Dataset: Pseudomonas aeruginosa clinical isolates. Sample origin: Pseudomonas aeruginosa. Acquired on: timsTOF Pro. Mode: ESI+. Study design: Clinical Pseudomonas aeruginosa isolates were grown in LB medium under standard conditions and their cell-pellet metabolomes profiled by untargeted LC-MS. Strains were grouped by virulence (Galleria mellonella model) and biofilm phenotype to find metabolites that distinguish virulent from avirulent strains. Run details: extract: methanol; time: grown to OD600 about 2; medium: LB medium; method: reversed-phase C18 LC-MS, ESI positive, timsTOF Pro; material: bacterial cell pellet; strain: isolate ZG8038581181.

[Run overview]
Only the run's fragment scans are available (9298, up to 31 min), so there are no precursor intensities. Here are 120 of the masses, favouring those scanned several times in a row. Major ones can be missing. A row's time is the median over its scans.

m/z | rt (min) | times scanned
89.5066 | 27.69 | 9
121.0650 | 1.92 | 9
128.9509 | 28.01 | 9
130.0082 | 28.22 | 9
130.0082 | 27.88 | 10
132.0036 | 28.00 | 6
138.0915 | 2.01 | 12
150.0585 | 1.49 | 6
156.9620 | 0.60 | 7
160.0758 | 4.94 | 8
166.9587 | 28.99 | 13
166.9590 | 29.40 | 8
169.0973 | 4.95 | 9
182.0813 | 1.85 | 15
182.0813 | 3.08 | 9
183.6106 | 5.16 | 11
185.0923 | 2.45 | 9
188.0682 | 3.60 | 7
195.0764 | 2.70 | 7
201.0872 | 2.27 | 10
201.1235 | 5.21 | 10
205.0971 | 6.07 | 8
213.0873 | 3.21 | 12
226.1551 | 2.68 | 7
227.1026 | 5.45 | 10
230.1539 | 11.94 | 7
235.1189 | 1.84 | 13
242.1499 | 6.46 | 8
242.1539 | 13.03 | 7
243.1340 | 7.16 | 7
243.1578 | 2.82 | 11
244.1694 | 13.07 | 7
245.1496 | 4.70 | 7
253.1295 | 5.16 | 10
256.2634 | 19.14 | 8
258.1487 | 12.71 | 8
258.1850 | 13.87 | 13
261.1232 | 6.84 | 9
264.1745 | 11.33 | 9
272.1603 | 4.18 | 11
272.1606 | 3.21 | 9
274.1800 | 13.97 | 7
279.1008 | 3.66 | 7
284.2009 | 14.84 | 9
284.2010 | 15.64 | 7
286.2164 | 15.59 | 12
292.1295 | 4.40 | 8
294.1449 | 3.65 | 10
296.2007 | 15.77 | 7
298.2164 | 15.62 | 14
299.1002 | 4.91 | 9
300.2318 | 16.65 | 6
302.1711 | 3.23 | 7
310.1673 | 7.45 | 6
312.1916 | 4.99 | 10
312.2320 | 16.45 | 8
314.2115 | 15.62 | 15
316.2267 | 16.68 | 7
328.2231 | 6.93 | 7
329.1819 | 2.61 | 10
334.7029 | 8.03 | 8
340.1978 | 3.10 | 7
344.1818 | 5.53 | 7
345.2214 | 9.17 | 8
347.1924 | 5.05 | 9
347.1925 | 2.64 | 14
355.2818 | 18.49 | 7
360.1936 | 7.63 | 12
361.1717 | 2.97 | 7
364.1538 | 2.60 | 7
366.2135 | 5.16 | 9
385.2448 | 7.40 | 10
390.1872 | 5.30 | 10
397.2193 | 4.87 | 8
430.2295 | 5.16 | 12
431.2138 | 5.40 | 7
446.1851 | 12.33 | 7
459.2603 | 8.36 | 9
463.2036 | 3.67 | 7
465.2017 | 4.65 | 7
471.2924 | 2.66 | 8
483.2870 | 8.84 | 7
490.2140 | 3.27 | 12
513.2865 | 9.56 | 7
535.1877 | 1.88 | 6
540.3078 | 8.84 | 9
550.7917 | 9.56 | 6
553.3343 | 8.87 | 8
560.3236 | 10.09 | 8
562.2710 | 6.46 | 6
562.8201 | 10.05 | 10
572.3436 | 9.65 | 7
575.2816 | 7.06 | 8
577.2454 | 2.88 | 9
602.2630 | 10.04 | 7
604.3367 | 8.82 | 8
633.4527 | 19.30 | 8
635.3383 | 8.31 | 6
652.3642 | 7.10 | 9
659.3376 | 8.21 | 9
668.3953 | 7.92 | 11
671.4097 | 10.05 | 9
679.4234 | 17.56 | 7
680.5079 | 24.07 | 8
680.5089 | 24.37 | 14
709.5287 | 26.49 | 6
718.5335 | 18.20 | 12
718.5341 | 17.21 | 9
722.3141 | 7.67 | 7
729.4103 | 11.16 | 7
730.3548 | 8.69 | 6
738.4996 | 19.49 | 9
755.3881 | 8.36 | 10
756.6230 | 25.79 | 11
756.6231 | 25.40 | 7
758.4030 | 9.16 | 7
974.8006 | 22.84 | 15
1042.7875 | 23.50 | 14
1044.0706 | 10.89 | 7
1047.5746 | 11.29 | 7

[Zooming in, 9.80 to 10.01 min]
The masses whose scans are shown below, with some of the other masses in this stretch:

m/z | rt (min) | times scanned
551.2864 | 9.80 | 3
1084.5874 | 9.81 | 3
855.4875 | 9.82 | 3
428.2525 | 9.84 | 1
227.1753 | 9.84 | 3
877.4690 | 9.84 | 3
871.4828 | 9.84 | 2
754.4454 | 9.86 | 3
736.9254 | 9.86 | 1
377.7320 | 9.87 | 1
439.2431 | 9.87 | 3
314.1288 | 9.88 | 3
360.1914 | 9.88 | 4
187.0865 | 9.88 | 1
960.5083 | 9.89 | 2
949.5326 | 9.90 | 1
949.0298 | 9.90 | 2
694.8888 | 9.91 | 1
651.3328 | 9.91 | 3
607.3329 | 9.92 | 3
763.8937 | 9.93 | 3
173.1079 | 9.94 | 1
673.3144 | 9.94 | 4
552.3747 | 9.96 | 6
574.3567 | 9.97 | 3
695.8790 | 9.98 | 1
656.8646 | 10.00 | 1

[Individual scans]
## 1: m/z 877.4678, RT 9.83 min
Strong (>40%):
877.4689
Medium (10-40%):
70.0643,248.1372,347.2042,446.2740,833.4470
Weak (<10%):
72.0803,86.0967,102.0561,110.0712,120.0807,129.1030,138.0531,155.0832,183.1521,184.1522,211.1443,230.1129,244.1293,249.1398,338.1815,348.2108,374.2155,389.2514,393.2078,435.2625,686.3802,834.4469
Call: By mass alone: 129.1030 C6H13N2O+, 120.0807 C8H10N+, 110.0712 C5H8N3+, 86.0967 C5H12N+, 72.0803 C4H10N+.

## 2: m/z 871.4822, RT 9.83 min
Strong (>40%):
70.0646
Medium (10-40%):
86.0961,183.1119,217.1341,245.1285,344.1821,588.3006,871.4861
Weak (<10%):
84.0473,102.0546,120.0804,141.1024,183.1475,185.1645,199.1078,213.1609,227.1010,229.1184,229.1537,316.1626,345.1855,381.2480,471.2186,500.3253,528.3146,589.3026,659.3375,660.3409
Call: By mass alone: 141.1024 C7H13N2O+, 120.0804 C8H10N+, 86.0961 C5H12N+, 70.0646 C4H8N+.

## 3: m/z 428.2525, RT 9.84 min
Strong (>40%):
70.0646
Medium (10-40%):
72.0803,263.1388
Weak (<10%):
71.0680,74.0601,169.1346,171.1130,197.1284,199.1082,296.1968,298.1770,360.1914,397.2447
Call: By mass alone: 72.0803 C4H10N+, 70.0646 C4H8N+.

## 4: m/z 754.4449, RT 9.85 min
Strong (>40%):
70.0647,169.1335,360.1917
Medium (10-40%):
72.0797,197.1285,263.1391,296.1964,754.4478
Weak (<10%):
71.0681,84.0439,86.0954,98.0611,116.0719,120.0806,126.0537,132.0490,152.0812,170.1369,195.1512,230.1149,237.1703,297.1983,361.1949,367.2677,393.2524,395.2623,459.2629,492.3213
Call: By mass alone: 169.1335 C9H17N2O+, 70.0647 C4H8N+. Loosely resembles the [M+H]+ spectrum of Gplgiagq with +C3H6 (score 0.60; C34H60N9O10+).

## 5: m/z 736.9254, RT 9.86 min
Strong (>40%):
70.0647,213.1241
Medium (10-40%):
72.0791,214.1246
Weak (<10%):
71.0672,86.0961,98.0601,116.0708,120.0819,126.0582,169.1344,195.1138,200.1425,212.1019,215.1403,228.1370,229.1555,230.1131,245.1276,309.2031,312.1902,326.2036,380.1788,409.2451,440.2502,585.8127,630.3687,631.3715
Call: By mass alone: 116.0708 C5H10NO2+, 86.0961 C5H12N+, 70.0647 C4H8N+.

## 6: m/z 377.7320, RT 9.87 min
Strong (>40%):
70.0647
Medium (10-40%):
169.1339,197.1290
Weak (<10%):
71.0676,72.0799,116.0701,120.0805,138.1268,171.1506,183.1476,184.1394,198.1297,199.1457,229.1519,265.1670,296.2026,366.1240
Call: By mass alone: 169.1339 C9H17N2O+, 70.0647 C4H8N+.

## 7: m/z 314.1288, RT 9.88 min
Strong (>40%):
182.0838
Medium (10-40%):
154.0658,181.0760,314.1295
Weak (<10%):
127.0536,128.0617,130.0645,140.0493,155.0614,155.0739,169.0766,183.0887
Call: Tentatively 3-(9H-pyrido[3,4-b]indol-1-ylmethyl)-1,3-dihydroindol-2-one, O=C1Nc2ccccc2C1Cc1nccc2c1[nH]c1ccccc12 (C20H15N3O, [M+H]+). Estimated probability 0.65.
Peaks:
- 127.0536: C10H7+
- 154.0658: C11H8N+
- 155.0614: C10H7N2+
- 169.0766: C11H9N2+
- 181.0760: C12H9N2+
- 182.0838: C12H10N2+•
Ranked candidates for C20H15N3O [M+H]+:
- 3-(9H-pyrido[3,4-b]indol-1-ylmethyl)-1,3-dihydroindol-2-one, O=C1Nc2ccccc2C1Cc1nccc2c1[nH]c1ccccc12: 0.65
- something else: 0.35

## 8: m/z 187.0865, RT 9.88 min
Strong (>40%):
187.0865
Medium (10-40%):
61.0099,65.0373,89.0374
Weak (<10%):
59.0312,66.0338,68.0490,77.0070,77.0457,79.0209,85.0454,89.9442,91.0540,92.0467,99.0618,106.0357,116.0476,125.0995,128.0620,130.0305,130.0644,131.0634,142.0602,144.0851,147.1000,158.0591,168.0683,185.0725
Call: Ion formula probably C11H11N2O+.

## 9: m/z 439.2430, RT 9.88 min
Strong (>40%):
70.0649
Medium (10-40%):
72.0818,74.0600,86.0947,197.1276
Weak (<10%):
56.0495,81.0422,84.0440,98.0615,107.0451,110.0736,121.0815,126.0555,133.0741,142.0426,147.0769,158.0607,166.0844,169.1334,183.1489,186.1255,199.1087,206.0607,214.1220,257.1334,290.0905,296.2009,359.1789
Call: By mass alone: 147.0769 C5H11N2O3+, 126.0555 C6H8NO2+, 84.0440 C4H6NO+, 74.0600 C3H8NO+, 70.0649 C4H8N+, 56.0495 C3H6N+. Formula candidates: C22H35N2O7+, score 0.10.

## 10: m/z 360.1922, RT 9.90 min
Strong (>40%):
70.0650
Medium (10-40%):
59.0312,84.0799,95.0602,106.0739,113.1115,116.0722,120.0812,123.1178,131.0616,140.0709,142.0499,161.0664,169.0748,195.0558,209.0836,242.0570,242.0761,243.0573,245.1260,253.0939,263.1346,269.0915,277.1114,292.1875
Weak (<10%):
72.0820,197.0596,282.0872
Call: Ion formula probably C19H26N3O4+. Estimated probability 0.57.
Peaks:
- 70.0650: C4H8N+
- 84.0799: C5H10N+
- 95.0602: C5H7N2+
- 120.0812: C8H10N+
- 123.1178: C9H15+
- 140.0709: C7H10NO2+
- 142.0499: C6H8NO3+
- 195.0558: C12H7N2O+
- 197.0596: C13H9O2+
- 209.0836: C14H11NO+•
- 242.0570: C14H10O4+•
Ranked candidates for C19H25N3O4 [M+H]+:
- Phe-Pro-Pro, NC(Cc1ccccc1)C(=O)N1CCCC1C(=O)N1CCCC1C(=O)O: 0.21
- Pro-Phe-Pro, O=C(NC(Cc1ccccc1)C(=O)N1CCCC1C(=O)O)C1CCCN1: 0.09
- Pro-Pro-Phe, O=C(O)C(Cc1ccccc1)NC(=O)C1CCCN1C(=O)C1CCCN1: 0.08
- O=C(CO)C1CCCN1C(=O)C1CCCN1C(=O)NCc1ccccc1: 0.06
- something else: 0.56

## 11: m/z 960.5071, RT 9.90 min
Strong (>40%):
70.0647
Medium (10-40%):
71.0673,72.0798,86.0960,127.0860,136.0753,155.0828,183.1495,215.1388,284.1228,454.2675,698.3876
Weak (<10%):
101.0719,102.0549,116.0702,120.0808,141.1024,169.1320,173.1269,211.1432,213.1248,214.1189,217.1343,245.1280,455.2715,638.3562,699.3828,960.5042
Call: By mass alone: 141.1024 C7H13N2O+, 120.0808 C8H10N+, 116.0702 C5H10NO2+, 102.0549 C4H8NO2+, 86.0960 C5H12N+, 70.0647 C4H8N+.

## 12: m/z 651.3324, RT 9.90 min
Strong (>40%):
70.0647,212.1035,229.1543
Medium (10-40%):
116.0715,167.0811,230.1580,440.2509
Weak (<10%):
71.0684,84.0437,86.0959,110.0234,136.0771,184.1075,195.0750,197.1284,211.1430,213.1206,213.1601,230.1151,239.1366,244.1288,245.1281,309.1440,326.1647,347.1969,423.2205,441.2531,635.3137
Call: By mass alone: 86.0959 C5H12N+, 70.0647 C4H8N+.

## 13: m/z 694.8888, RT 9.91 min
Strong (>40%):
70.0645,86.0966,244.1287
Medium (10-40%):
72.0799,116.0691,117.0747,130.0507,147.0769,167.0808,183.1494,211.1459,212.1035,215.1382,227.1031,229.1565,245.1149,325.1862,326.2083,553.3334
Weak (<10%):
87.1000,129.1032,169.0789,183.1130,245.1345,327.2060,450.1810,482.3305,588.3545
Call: By mass alone: 147.0769 C5H11N2O3+, 130.0507 C5H8NO3+, 86.0966 C5H12N+, 70.0645 C4H8N+.

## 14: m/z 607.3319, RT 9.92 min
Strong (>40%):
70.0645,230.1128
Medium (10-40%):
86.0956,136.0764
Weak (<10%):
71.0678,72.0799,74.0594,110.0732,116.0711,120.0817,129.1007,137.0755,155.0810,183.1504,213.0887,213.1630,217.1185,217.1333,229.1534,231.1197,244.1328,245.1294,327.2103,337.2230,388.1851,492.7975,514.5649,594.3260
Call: By mass alone: 136.0764 C8H10NO+, 116.0711 C5H10NO2+, 74.0594 C3H8NO+, 70.0645 C4H8N+.

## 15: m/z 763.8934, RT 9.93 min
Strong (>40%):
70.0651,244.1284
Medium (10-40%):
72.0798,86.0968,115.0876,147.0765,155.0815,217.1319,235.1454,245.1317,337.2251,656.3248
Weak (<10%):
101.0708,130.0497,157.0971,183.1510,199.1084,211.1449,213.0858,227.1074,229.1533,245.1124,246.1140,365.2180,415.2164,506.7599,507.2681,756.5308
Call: By mass alone: 157.0971 C7H13N2O2+, 155.0815 C7H11N2O2+, 147.0765 C5H11N2O3+, 130.0497 C5H8NO3+, 101.0708 C4H9N2O+, 86.0968 C5H12N+, 70.0651 C4H8N+.

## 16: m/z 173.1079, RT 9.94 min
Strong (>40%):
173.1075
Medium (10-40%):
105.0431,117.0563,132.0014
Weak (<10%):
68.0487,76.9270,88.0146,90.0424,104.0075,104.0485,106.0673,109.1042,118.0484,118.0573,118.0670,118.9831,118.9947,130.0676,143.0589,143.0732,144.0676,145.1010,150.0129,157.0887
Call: Ion formula probably C11H13N2+. A better scan would help confirm this.

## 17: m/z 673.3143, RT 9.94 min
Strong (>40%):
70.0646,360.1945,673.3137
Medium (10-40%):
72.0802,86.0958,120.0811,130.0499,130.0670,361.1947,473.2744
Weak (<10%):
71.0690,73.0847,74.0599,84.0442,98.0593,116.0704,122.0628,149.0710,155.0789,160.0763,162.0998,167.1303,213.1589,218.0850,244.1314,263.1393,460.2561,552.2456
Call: By mass alone: 130.0499 C5H8NO3+, 120.0811 C8H10N+, 116.0704 C5H10NO2+, 86.0958 C5H12N+, 84.0442 C4H6NO+, 74.0599 C3H8NO+, 72.0802 C4H10N+, 70.0646 C4H8N+.

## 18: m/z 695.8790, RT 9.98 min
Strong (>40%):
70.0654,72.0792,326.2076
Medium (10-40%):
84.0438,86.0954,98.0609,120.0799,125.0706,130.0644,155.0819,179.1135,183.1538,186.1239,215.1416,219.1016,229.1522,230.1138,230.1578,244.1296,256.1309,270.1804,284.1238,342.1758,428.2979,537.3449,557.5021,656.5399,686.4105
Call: By mass alone: 155.0819 C7H11N2O2+, 84.0438 C4H6NO+, 70.0654 C4H8N+.

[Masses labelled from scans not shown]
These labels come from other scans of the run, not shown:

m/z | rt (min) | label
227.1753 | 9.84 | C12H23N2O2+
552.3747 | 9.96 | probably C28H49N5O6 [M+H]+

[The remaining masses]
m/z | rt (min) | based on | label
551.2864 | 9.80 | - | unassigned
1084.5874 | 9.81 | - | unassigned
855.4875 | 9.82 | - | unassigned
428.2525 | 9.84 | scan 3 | unassigned
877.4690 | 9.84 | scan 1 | unassigned
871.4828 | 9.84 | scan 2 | unassigned
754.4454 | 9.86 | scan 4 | unassigned
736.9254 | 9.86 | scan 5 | unassigned
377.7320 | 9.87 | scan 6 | unassigned
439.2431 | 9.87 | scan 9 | unassigned
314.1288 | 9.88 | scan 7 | tentatively 3-(9H-pyrido[3,4-b]indol-1-ylmethyl)-1,3-dihydroindol-2-one, C20H15N3O [M+H]+
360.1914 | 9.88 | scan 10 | tentatively C19H26N3O4+
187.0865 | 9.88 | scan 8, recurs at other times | tentatively C11H11N2O+ (perhaps background, or a peak's tail)
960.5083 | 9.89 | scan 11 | unassigned
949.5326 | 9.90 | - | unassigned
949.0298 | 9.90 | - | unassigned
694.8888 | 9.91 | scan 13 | unassigned
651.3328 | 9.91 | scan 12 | unassigned
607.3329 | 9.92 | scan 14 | unassigned
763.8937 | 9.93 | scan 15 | unassigned
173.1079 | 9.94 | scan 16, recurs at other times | tentatively C11H13N2+ (perhaps background, or a peak's tail)
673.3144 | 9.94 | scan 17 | unassigned
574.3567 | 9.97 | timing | probably [M+Na]+ of the molecule that gives 552.3747 (C28H49N5O6)
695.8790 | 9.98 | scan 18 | unassigned
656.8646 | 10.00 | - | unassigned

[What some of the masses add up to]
- At 9.96 min, 2 masses probably come from one molecule, C28H49N5O6: 552.3747 [M+H]+ and 574.3567 [M+Na]+.